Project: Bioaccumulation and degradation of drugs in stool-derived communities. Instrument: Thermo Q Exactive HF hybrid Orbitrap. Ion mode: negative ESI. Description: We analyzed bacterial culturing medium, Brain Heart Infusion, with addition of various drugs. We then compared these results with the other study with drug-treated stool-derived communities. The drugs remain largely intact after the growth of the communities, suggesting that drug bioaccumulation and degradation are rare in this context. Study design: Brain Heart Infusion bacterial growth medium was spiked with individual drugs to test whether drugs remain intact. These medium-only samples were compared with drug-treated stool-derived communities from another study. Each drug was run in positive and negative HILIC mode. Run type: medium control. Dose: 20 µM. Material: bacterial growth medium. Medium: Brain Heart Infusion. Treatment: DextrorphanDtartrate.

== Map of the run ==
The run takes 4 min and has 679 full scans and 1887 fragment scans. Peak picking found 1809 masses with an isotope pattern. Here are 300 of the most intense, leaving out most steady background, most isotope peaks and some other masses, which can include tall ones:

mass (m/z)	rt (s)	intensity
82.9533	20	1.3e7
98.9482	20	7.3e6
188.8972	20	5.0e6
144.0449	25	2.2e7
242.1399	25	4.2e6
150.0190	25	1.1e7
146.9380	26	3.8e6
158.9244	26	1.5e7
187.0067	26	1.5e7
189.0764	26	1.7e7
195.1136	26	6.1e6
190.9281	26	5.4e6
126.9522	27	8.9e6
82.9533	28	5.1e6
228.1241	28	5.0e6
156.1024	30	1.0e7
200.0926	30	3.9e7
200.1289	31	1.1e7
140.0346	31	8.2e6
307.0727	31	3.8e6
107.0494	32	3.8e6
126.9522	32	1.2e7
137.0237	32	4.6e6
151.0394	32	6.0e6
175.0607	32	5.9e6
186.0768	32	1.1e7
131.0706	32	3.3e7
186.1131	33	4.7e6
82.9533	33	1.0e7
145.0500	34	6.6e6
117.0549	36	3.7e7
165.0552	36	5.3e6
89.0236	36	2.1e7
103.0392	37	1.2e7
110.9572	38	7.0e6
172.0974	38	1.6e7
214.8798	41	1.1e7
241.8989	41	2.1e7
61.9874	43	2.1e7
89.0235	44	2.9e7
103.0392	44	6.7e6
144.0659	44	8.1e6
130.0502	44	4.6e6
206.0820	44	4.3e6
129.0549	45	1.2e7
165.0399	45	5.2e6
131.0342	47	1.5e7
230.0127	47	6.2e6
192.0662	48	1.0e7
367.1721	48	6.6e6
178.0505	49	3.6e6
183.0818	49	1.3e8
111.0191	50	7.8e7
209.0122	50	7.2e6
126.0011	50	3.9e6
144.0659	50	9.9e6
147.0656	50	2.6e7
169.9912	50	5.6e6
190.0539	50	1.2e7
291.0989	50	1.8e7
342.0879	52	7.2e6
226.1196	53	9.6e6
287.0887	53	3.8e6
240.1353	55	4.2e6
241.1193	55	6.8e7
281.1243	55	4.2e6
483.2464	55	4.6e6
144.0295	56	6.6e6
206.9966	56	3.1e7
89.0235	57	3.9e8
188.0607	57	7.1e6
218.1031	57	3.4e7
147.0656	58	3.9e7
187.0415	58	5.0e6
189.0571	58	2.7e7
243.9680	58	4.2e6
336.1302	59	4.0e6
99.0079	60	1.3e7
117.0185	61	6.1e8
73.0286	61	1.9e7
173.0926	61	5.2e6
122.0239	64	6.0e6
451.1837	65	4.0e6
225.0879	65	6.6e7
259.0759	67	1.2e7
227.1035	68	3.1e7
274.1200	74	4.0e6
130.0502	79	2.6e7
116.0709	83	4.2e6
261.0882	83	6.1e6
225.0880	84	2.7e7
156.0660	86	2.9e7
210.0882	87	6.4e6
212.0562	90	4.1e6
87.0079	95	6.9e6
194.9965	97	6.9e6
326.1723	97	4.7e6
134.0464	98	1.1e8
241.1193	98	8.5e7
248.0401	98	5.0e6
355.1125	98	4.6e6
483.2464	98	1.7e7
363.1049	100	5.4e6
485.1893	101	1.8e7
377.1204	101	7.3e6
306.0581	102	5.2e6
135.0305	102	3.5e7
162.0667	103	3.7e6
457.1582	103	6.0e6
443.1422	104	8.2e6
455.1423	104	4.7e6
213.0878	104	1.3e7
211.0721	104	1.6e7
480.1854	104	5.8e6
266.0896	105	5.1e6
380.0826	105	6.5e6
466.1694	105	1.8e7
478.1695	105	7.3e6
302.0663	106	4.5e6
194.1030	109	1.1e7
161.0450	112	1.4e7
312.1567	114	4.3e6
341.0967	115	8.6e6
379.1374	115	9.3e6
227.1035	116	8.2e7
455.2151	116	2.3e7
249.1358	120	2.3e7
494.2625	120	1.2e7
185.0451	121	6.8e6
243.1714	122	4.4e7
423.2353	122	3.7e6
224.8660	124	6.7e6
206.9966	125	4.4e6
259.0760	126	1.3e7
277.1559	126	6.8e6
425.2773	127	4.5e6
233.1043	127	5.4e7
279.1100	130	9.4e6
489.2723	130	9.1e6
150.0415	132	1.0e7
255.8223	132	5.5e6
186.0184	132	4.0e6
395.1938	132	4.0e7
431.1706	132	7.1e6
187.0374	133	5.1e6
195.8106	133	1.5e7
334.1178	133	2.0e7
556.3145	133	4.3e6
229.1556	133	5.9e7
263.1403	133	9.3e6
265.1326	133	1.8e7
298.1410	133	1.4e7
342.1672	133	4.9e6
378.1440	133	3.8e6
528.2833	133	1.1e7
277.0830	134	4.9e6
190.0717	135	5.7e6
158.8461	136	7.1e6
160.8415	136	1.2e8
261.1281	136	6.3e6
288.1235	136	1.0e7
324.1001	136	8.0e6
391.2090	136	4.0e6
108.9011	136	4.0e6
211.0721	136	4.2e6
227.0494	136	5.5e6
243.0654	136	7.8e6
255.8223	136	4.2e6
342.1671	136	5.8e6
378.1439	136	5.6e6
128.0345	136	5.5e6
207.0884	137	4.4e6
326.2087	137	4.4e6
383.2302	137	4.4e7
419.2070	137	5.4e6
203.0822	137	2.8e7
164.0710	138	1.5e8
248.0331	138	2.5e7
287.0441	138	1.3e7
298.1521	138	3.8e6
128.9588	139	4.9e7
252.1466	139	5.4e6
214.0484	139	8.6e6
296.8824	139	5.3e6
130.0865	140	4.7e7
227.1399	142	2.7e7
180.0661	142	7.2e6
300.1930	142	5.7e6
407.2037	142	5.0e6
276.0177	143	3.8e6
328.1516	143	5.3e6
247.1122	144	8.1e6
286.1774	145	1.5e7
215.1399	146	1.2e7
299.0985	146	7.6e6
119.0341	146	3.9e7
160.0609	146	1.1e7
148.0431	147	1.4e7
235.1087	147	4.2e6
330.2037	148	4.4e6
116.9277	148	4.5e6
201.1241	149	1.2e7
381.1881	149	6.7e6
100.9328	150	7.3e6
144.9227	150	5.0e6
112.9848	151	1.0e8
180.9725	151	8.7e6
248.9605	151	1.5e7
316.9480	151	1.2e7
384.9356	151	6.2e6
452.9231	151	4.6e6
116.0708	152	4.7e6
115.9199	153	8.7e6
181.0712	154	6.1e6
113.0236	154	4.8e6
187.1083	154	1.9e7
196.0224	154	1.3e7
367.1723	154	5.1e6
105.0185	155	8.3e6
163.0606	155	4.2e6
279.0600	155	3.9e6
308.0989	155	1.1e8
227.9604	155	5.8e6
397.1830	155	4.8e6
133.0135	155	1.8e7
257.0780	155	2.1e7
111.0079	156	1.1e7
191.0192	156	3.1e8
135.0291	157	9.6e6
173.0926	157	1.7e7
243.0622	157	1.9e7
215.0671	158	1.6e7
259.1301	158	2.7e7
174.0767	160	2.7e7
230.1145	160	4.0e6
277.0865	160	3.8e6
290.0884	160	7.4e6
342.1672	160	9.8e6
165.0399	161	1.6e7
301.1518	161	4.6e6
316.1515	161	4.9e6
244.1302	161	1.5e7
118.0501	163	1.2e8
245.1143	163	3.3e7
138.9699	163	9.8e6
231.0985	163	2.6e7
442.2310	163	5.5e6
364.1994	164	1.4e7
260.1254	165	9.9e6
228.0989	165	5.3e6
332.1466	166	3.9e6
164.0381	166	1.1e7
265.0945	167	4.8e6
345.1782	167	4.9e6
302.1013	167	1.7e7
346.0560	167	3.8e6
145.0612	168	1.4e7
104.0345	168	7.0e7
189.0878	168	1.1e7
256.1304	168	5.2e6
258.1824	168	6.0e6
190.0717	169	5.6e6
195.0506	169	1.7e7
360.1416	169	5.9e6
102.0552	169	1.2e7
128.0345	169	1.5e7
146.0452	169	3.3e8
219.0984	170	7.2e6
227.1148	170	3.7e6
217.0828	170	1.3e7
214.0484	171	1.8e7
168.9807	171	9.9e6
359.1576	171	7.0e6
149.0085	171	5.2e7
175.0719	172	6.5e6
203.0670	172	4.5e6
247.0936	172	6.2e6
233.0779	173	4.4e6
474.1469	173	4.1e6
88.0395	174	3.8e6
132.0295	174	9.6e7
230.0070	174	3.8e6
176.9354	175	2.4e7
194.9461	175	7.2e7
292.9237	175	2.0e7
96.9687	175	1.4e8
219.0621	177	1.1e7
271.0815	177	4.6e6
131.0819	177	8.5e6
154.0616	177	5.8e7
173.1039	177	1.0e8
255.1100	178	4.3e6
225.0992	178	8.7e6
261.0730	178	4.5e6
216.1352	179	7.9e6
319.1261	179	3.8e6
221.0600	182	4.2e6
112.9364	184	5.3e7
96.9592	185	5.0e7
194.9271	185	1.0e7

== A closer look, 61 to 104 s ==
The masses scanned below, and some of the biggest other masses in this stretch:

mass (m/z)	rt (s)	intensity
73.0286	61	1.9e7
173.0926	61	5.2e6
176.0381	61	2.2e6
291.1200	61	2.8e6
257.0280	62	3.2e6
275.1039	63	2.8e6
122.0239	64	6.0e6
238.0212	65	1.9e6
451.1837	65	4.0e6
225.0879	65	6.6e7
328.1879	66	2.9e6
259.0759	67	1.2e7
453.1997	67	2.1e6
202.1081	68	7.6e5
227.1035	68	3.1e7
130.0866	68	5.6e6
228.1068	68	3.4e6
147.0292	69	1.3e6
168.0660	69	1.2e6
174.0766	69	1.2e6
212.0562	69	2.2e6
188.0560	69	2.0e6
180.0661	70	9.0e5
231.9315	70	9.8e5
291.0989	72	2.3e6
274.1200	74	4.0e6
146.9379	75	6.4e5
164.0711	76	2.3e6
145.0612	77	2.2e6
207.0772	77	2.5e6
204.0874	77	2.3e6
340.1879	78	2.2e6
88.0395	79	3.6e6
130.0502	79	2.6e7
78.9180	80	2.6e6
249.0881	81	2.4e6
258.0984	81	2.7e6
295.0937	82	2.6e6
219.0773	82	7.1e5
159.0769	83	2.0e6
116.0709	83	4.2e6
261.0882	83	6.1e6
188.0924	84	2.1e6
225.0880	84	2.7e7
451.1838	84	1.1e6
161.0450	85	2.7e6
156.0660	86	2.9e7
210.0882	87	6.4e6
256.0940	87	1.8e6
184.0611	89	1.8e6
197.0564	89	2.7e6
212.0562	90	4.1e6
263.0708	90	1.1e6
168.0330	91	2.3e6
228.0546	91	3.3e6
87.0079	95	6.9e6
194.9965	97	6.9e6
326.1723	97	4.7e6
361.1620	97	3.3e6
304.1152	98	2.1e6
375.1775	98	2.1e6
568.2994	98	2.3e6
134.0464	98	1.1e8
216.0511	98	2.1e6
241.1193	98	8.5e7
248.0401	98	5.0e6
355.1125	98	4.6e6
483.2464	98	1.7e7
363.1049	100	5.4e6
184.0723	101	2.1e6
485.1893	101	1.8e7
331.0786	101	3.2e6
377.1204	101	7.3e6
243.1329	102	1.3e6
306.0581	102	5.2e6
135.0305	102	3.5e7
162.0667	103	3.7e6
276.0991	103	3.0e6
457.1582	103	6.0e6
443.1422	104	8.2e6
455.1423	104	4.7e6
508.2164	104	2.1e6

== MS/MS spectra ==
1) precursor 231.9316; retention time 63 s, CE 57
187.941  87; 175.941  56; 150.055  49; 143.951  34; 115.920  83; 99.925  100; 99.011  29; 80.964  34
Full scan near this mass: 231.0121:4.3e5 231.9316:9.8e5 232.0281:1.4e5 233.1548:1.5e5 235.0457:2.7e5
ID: Likely inorganic or metal-containing ion. Estimated probability 0.80.

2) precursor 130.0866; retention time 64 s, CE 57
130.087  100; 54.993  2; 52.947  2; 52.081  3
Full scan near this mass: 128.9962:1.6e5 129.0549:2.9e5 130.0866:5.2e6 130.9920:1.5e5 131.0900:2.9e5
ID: Best ion formula, uncertain: C6H12NO2-. Possibly formed in the source.

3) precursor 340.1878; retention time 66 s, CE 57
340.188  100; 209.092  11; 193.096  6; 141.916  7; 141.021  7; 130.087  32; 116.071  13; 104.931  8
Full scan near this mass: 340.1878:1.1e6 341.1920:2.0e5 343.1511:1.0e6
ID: Composition C16H26N3O5-; not identified further. This scan alone may not settle the call. Estimated probability 0.95.
Annotated peaks:
- m/z 340.188 C16H26N3O5- precursor
- m/z 209.092 C10H13N2O3-
- m/z 193.096 C10H13N2O2-
- m/z 130.087 C6H12NO2-
- m/z 116.071 C5H10NO2-

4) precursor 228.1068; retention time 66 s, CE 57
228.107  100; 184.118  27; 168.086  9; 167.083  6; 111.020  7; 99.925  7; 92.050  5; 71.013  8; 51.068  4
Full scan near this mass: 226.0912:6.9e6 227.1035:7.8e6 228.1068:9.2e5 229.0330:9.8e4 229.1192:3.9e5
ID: Best ion formula, uncertain: C10H15N2O4-. What was isolated is the M+1 isotope of that ion.

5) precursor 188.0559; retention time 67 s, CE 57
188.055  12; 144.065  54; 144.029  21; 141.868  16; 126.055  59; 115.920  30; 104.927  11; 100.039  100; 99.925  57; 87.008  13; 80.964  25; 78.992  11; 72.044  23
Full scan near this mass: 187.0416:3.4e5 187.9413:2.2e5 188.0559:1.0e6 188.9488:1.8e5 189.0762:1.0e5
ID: Composition C7H10NO5-; not identified further. Estimated probability 1.00.
Annotated peaks:
- m/z 188.055 C7H10NO5- precursor
- m/z 144.065 C6H10NO3- (loss of CO2)
- m/z 144.029 C5H6NO4- (loss of C2H4O)
- m/z 126.055 C6H8NO2- (loss of CH2O3)
- m/z 100.039 C4H6NO2- (loss of C3H4O3)
- m/z 87.008 C3H3O3-
- m/z 72.044 C3H6NO-

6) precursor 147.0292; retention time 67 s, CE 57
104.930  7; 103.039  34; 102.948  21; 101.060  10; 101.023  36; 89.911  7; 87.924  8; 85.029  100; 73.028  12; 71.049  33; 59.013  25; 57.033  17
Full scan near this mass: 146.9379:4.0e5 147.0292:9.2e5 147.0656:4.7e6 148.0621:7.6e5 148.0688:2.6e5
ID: Composition C5H7O5-; not identified further. Estimated probability 1.00.
Annotated peaks:
- m/z 103.039 C4H7O3- (loss of CO2)
- m/z 101.023 C4H5O3- (loss of CH2O2)
- m/z 85.029 C4H5O2- (loss of CH2O3)
- m/z 73.028 C3H5O2- (loss of C2H2O3)
- m/z 59.013 C2H3O2- (loss of C3H4O3)
- m/z 57.033 C3H5O- (loss of C2H2O4)

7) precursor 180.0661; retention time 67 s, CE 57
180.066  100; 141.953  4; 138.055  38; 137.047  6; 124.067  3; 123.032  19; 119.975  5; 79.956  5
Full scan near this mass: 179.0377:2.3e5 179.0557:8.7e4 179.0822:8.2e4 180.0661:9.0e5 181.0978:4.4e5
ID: C9H10NO3-; most likely C9H11NO3 as [M-H]-. No structure assigned. Estimated probability 0.97.
Annotated peaks:
- m/z 180.066 C9H10NO3- precursor
- m/z 138.055 C7H8NO2- (loss of C2H2O)

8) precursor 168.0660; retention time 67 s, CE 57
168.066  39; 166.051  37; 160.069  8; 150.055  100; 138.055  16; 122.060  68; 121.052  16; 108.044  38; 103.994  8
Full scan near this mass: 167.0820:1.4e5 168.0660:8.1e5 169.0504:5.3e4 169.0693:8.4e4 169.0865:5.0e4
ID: pyridoxine, C8H11NO3, [M-H]-, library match (level 2). SMILES Cc1ncc(CO)c(CO)c1O.
Annotated peaks:
- m/z 168.066 C8H10NO3- precursor
- m/z 150.055 C8H8NO2- (loss of H2O)
- m/z 138.055 C7H8NO2- (loss of CH2O)
- m/z 122.060 C7H8NO- (loss of CH2O2)
- m/z 108.044 C6H6NO- (loss of C2H4O2)

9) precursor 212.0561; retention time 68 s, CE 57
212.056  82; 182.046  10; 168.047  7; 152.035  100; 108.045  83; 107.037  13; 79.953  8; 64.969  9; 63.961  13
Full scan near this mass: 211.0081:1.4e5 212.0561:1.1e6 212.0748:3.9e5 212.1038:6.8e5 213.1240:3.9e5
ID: Composition C9H10NO5-; not identified further. Estimated probability 0.99.
Annotated peaks:
- m/z 212.056 C9H10NO5- precursor
- m/z 182.046 C8H8NO4- (loss of CH2O)
- m/z 152.035 C7H6NO3- (loss of C2H4O2)
- m/z 108.045 C6H6NO-

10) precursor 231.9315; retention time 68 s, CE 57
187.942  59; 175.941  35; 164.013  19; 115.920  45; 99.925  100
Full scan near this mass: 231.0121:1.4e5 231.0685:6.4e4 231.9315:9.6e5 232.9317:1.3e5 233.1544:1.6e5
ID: Likely inorganic or metal-containing ion. Estimated probability 0.65.

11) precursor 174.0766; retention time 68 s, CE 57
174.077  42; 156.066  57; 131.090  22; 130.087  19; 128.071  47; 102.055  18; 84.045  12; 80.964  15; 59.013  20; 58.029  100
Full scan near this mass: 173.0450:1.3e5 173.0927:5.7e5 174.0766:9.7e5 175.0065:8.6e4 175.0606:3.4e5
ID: Composition C7H12NO4-; not identified further. Estimated probability 1.00.
Annotated peaks:
- m/z 174.077 C7H12NO4- precursor
- m/z 156.066 C7H10NO3- (loss of H2O)
- m/z 130.087 C6H12NO2- (loss of CO2)
- m/z 128.071 C6H10NO2- (loss of CH2O2)
- m/z 102.055 C4H8NO2- (loss of C3H4O2)
- m/z 84.045 C4H6NO- (loss of C3H6O3)
- m/z 59.013 C2H3O2-
- m/z 58.029 C2H4NO-

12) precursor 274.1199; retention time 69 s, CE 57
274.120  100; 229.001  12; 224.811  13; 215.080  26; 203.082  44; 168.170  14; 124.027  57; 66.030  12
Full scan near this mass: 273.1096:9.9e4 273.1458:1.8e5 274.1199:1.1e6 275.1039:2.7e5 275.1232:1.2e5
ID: C14H16N3O3-; most likely C14H17N3O3 as [M-H]-. No structure assigned. Estimated probability 0.95. Class: Carboxylic acids and derivatives.
Annotated peaks:
- m/z 274.120 C14H16N3O3- precursor
- m/z 215.080 C12H11N2O2- (loss of C2H5NO)
- m/z 203.082 C11H11N2O2- (loss of C3H5NO)
Ranked candidates for C14H17N3O3 [M-H]-:
- 18% Cyclo(S-Phe-S-Gln), NC(=O)CCC1NC(=O)C(Cc2ccccc2)NC1=O
- 82% other

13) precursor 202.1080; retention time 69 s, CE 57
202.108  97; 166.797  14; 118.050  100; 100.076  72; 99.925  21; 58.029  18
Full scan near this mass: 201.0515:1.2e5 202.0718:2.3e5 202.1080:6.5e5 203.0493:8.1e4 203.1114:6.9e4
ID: C9H16NO4-; most likely C9H17NO4 as [M-H]-. No structure assigned. Estimated probability 0.97.
Annotated peaks:
- m/z 202.108 C9H16NO4- precursor
- m/z 118.050 C4H8NO3- (loss of C5H8O)
- m/z 100.076 C5H10NO-
- m/z 58.029 C2H4NO-
Ranked candidates for C9H17NO4 [M-H]-:
- 10% 2-hydroxy-4-(3-methylbutanoylamino)butanoic acid, CC(C)CC(=O)NCCC(O)C(=O)O
- 6% 2-hydroxy-4-(pentanoylamino)butanoic acid, CCCCC(=O)NCCC(O)C(=O)O
- 4% 4-hydroxy-2-(pentanoylamino)butanoic acid, CCCCC(=O)NC(CCO)C(=O)O (in silico)
- 80% other

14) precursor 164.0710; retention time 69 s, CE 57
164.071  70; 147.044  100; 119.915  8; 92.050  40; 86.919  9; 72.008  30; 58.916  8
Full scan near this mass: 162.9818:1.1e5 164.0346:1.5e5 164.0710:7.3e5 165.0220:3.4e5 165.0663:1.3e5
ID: Composition C9H10NO2-; not identified further. Estimated probability 0.99. Class: Carboxylic acids and derivatives.
Annotated peaks:
- m/z 164.071 C9H10NO2- precursor
- m/z 147.044 C9H7O2- (loss of NH3)
- m/z 92.050 C6H6N- (loss of C3H4O2)
- m/z 72.008 C2H2NO2- (loss of C7H8)

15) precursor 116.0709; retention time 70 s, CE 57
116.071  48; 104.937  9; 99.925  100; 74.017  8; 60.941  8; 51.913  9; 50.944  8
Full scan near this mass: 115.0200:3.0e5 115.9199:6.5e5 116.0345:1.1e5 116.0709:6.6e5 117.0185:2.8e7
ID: Comes out with scan 3, which has this ion among its fragments, so it may be a piece formed before the scan. Without that clue: Composition C5H10NO2-; not identified further. This scan alone may not settle the call. The spectrum may be mixed.

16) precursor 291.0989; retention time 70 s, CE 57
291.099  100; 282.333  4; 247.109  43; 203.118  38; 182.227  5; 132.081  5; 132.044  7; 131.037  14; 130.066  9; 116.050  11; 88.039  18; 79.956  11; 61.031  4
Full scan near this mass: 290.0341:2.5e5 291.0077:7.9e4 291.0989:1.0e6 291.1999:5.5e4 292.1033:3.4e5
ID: Best ion formula, uncertain: C14H15N2O5-. Estimated probability 0.56.
Annotated peaks:
- m/z 291.099 C14H15N2O5- precursor
- m/z 247.109 C13H15N2O3- (loss of CO2)
- m/z 203.118 C12H15N2O- (loss of C2O4)
- m/z 132.081 C9H10N-
- m/z 132.044 C8H6NO-
- m/z 130.066 C9H8N-
- m/z 116.050 C8H6N-
- m/z 88.039 C3H6NO2-

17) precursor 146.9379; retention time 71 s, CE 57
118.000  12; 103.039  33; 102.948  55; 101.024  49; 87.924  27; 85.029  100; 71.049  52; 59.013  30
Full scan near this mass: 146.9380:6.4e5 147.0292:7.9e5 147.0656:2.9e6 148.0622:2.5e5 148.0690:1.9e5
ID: Mass differences fit CO2 to 102.948. The spectrum may be mixed.

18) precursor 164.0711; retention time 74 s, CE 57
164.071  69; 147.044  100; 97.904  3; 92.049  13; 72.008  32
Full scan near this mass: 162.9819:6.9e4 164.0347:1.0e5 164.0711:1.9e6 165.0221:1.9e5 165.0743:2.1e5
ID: [M-H]- of C9H11NO2: Phenylalanine, NC(Cc1ccccc1)C(=O)O. Estimated probability 0.96.
Annotated peaks:
- m/z 164.071 C9H10NO2- precursor
- m/z 147.044 C9H7O2- (loss of NH3)
- m/z 92.049 C6H6N- (loss of C3H4O2)
- m/z 72.008 C2H2NO2- (loss of C7H8)
Ranked candidates for C9H11NO2 [M-H]-:
- 96% Phenylalanine, NC(Cc1ccccc1)C(=O)O
- 4% other

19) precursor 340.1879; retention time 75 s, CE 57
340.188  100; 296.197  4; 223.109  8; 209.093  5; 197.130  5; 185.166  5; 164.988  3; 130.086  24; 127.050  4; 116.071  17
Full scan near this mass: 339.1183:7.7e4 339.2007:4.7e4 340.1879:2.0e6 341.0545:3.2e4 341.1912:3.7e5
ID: Composition C16H26N3O5-; not identified further. Estimated probability 0.99.
Annotated peaks:
- m/z 340.188 C16H26N3O5- precursor
- m/z 296.197 C15H26N3O3- (loss of CO2)
- m/z 223.109 C11H15N2O3-
- m/z 209.093 C10H13N2O3-
- m/z 197.130 C10H17N2O2-
- m/z 185.166 C10H21N2O-
- m/z 130.086 C6H12NO2-
- m/z 127.050 C5H7N2O2-
- m/z 116.071 C5H10NO2-

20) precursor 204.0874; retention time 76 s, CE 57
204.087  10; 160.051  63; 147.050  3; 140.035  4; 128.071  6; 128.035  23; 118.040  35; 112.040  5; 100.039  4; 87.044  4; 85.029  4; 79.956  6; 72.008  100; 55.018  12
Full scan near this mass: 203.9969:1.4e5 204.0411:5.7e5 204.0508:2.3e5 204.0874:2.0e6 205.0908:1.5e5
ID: Composition C8H14NO5-; not identified further. Estimated probability 0.97. Class: Carboxylic acids and derivatives.
Annotated peaks:
- m/z 204.087 C8H14NO5- precursor
- m/z 140.035 C6H6NO3-
- m/z 128.071 C6H10NO2- (loss of C2H4O3)
- m/z 128.035 C5H6NO3- (loss of C3H8O2)
- m/z 112.040 C5H6NO2- (loss of C3H8O3)
- m/z 100.039 C4H6NO2-
- m/z 87.044 C4H7O2-
- m/z 85.029 C4H5O2-
- m/z 72.008 C2H2NO2-
- m/z 55.018 C3H3O-
Ranked candidates for C8H15NO5 [M-H]-:
- 10% COC(=O)C(C)NC(C(=O)O)C(C)O (in silico)
- 9% CCC(NC(C(=O)O)C(C)O)C(=O)O
- 81% other

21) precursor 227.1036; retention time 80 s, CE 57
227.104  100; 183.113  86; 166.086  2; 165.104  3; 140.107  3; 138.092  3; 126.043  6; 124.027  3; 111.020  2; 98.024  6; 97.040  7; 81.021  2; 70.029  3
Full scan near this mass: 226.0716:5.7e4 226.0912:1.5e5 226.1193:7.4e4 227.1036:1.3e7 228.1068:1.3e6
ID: Composition C10H15N2O4-; not identified further. Possibly formed in the source. Estimated probability 1.00.
Annotated peaks:
- m/z 227.104 C10H15N2O4- precursor
- m/z 183.113 C9H15N2O2- (loss of CO2)
- m/z 98.024 C4H4NO2-
- m/z 97.040 C4H5N2O-

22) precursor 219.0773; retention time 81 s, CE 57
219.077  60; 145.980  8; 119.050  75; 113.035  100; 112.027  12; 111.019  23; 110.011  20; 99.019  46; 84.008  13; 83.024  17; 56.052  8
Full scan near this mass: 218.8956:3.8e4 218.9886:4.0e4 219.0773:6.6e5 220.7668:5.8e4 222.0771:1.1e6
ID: Composition C11H11N2O3-; not identified further. Estimated probability 1.00. Class: Carboxylic acids and derivatives. Possibly formed in the source.
Annotated peaks:
- m/z 219.077 C11H11N2O3- precursor
- m/z 119.050 C8H7O-
- m/z 113.035 C4H5N2O2-
- m/z 111.019 C4H3N2O2-
- m/z 99.019 C3H3N2O2-
- m/z 84.008 C3H2NO2-
- m/z 83.024 C3H3N2O-

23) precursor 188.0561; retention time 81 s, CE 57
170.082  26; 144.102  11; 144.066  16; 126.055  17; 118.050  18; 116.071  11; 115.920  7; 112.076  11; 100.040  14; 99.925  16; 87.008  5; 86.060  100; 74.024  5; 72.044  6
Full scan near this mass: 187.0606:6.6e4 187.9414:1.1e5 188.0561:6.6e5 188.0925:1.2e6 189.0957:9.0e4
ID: Composition C7H10NO5-; not identified further. Estimated probability 1.00. Class: Carboxylic acids and derivatives.
Annotated peaks:
- m/z 144.066 C6H10NO3- (loss of CO2)
- m/z 126.055 C6H8NO2- (loss of CH2O3)
- m/z 118.050 C4H8NO3- (loss of C3H2O2)
- m/z 116.071 C5H10NO2- (loss of C2O3)
- m/z 100.040 C4H6NO2- (loss of C3H4O3)
- m/z 87.008 C3H3O3-
- m/z 86.060 C4H8NO-
- m/z 74.024 C2H4NO2-
- m/z 72.044 C3H6NO-

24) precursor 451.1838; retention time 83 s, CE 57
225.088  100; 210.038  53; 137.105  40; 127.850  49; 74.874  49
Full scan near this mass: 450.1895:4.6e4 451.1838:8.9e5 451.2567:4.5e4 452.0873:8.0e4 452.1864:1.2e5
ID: Composition C20H27N4O8-; not identified further. Estimated probability 0.98. Class: Carboxylic acids and derivatives. Another ion of the same compound would help confirm this.

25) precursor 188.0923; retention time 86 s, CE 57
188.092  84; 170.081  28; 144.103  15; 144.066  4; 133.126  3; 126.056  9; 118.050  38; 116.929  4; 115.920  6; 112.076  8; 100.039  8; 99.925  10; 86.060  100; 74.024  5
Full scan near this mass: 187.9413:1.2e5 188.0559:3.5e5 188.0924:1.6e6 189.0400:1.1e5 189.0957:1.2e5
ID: C8H14NO4-; most likely C8H15NO4 as [M-H]-. No structure assigned. Estimated probability 0.99.
Annotated peaks:
- m/z 188.092 C8H14NO4- precursor
- m/z 170.081 C8H12NO3- (loss of H2O)
- m/z 144.103 C7H14NO2- (loss of CO2)
- m/z 126.056 C6H8NO2- (loss of C2H6O2)
- m/z 118.050 C4H8NO3- (loss of C4H6O)
- m/z 112.076 C6H10NO- (loss of C2H4O3)
- m/z 100.039 C4H6NO2- (loss of C4H8O2)
- m/z 86.060 C4H8NO-
- m/z 74.024 C2H4NO2-
Ranked candidates for C8H15NO4 [M-H]-:
- 20% 2 -(Butylamido)-4-hydroxybutanoic acid, CCCC(=O)NC(CCO)C(=O)O
- 3% 4-hydroxy-2-(2-methylpropanoylamino)butanoic acid, CC(C)C(=O)NC(CCO)C(=O)O (in silico)
- 77% other

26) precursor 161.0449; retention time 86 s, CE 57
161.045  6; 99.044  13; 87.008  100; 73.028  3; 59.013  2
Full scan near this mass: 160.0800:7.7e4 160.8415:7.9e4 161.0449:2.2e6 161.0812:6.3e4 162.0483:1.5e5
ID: Composition C6H9O5-; not identified further. Estimated probability 1.00.
Annotated peaks:
- m/z 161.045 C6H9O5- precursor
- m/z 99.044 C5H7O2- (loss of CH2O3)
- m/z 87.008 C3H3O3- (loss of C3H6O2)

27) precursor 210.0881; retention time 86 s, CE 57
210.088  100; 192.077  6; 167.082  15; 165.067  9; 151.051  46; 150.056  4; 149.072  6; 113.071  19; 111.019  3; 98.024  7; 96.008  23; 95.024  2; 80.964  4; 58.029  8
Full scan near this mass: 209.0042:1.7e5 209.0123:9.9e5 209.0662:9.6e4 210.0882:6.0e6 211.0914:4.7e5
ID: Composition C9H12N3O3-; not identified further. Estimated probability 0.93.
Annotated peaks:
- m/z 210.088 C9H12N3O3- precursor
- m/z 192.077 C9H10N3O2- (loss of H2O)
- m/z 167.082 C8H11N2O2- (loss of HNCO)
- m/z 165.067 C8H9N2O2- (loss of CH3NO)
- m/z 151.051 C7H7N2O2- (loss of C2H5NO)
- m/z 150.056 C8H8NO2- (loss of CH4N2O)
- m/z 149.072 C8H9N2O- (loss of CH3NO2)
- m/z 113.071 C5H9N2O- (loss of C4H3NO2)
- m/z 111.019 C4H3N2O2- (loss of C5H9NO)
- m/z 98.024 C4H4NO2-
- m/z 96.008 C4H2NO2-
- m/z 95.024 C4H3N2O-
- m/z 58.029 C2H4NO-

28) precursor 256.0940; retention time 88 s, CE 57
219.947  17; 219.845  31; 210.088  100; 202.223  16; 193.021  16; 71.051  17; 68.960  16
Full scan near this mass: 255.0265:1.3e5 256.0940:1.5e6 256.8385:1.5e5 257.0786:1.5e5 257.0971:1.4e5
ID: Composition C10H14N3O5-; not identified further. Estimated probability 0.98. Class: Carboxylic acids and derivatives. Another ion of the same compound would help confirm this.
Annotated peaks:
- m/z 210.088 C9H12N3O3- (loss of CH2O2)
- m/z 71.051 C4H7O-

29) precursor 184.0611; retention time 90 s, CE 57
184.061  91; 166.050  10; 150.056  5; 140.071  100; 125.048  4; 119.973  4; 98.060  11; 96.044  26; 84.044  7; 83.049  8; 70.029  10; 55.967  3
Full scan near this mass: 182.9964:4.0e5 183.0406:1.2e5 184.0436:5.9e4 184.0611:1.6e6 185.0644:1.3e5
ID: C8H10NO4-; most likely C8H11NO4 as [M-H]-. No structure assigned. Estimated probability 0.98.
Annotated peaks:
- m/z 184.061 C8H10NO4- precursor
- m/z 166.050 C8H8NO3- (loss of H2O)
- m/z 140.071 C7H10NO2- (loss of CO2)
- m/z 98.060 C5H8NO- (loss of C3H2O3)
- m/z 96.044 C5H6NO- (loss of C3H4O3)
- m/z 84.044 C4H6NO-
- m/z 83.049 C5H7O-
- m/z 70.029 C3H4NO-

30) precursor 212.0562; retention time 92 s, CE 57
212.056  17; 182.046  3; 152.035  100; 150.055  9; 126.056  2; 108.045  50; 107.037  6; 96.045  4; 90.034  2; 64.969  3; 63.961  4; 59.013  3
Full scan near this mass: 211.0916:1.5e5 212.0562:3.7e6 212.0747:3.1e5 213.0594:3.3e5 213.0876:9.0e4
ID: Composition C9H10NO5-; not identified further. Estimated probability 0.99.
Annotated peaks:
- m/z 212.056 C9H10NO5- precursor
- m/z 152.035 C7H6NO3- (loss of C2H4O2)
- m/z 150.055 C8H8NO2- (loss of CH2O3)
- m/z 108.045 C6H6NO-
- m/z 96.045 C5H6NO-

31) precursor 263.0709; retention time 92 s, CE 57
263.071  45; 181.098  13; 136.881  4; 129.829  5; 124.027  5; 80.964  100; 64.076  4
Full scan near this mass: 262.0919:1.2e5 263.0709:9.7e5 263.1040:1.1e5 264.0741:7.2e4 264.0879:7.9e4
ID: C9H15N2O5S-; most likely C9H16N2O5S as [M-H]-. No structure assigned. Estimated probability 0.98. Class: Carboxylic acids and derivatives.
Annotated peaks:
- m/z 263.071 C9H15N2O5S- precursor
- m/z 181.098 C9H13N2O2- (loss of H2O3S)
- m/z 80.964 HO3S-

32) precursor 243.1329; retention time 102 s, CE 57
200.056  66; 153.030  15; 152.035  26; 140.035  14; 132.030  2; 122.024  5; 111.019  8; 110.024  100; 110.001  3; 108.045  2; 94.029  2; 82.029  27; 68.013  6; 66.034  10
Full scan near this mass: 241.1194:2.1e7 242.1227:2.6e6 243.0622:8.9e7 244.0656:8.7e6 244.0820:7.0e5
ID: Composition C11H19N2O4-; not identified further. Estimated probability 0.95. Class: Carboxylic acids and derivatives. This scan alone may not settle the call. The spectrum may be mixed.
Annotated peaks:
- m/z 140.035 C6H6NO3-
- m/z 122.024 C6H4NO2-
- m/z 111.019 C4H3N2O2-
- m/z 110.024 C5H4NO2-
- m/z 82.029 C4H4NO-
- m/z 68.013 C3H2NO-
- m/z 66.034 C4H4N-

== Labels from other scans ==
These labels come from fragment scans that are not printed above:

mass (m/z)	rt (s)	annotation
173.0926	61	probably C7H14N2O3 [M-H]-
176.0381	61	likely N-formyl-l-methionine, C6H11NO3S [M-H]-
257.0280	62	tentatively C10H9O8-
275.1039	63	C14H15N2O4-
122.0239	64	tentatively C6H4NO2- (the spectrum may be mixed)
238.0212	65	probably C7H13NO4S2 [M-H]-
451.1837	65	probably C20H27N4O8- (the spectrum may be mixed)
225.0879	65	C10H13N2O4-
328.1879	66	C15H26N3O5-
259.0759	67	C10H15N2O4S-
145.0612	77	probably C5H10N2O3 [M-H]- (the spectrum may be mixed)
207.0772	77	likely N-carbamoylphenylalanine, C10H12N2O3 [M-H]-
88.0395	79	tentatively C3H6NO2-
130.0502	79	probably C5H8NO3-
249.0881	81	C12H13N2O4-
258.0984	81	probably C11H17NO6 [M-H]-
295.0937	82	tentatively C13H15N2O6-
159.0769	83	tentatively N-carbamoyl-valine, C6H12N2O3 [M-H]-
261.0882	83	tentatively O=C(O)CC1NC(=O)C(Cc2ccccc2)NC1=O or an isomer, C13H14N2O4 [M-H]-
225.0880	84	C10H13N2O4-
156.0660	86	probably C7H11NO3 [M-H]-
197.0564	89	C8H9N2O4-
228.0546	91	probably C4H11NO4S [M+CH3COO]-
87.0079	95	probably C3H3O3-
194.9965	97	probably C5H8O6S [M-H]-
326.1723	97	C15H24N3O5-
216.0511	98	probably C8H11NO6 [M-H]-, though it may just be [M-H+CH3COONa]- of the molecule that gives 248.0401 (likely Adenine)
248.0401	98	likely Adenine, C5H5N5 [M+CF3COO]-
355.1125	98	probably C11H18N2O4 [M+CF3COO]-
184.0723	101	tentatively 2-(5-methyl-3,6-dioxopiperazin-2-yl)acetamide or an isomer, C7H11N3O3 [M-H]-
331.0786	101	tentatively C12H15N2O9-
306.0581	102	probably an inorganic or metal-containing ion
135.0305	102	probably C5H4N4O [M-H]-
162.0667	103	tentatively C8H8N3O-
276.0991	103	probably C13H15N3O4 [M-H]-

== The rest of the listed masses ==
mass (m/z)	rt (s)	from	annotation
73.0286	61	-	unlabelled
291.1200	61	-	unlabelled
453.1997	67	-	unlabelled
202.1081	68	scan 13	probably C9H17NO4 [M-H]-
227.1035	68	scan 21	C10H15N2O4-
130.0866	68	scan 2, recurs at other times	tentatively C6H12NO2- (perhaps background, or a peak's tail)
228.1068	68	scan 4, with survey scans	probably an isotope peak of 227.1035
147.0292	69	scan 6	C5H7O5-
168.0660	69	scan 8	putatively pyridoxine, C8H11NO3 [M-H]-
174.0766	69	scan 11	C7H12NO4-
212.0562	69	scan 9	C9H10NO5-
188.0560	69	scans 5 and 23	C7H10NO5-
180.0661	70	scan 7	probably C9H11NO3 [M-H]-
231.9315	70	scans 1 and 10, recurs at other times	probably an inorganic or metal-containing ion (perhaps background, or a peak's tail)
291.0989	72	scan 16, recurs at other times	tentatively C14H15N2O5- (perhaps background, or a peak's tail)
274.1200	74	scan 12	probably C14H17N3O3 [M-H]-
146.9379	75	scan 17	unlabelled
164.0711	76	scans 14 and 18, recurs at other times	Phenylalanine, C9H11NO2 [M-H]- (perhaps background, or a peak's tail)
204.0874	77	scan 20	C8H14NO5-
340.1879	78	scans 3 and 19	probably C16H26N3O5-
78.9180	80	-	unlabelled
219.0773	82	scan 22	C11H11N2O3-
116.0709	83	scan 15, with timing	C5H10NO2-, probably an in-source fragment of the molecule that gives 340.1879 (C16H26N3O5-)
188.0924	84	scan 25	probably C8H15NO4 [M-H]-
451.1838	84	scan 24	probably C20H27N4O8-
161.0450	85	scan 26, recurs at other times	C6H9O5- (perhaps background, or a peak's tail)
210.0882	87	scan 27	C9H12N3O3-
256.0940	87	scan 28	probably C10H14N3O5-
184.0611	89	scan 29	probably C8H11NO4 [M-H]-
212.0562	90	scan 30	C9H10NO5-
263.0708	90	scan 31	probably C9H16N2O5S [M-H]-
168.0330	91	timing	probably [M-H]- of the molecule that gives 228.0546 (C4H11NO4S)
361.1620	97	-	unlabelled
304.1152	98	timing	probably [M+NO3]- of the molecule that gives 355.1125 (C11H18N2O4)
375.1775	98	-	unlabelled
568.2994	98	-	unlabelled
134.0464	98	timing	probably [M-H]- of the molecule that gives 248.0401 (likely Adenine)
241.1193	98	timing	probably [M-H]- of the molecule that gives 355.1125 (C11H18N2O4)
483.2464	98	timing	probably [2M-H]- of the molecule that gives 355.1125 (C11H18N2O4)
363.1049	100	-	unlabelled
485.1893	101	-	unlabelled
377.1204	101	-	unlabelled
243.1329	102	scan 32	probably C11H19N2O4- (the spectrum may be mixed)
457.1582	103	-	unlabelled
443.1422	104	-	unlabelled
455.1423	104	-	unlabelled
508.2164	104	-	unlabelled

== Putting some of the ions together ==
- At 91 s, 2 masses probably come from one molecule, C4H11NO4S: 228.0546 [M+CH3COO]- and 168.0330 [M-H]-.
- At 98 s, 2 masses probably come from one molecule, likely Adenine (C5H5N5): 248.0401 [M+CF3COO]- and 134.0464 [M-H]-.
- At 98 s, 4 masses probably come from one molecule, C11H18N2O4: 355.1125 [M+CF3COO]-, 241.1193 [M-H]-, 304.1152 [M+NO3]- and 483.2464 [2M-H]-.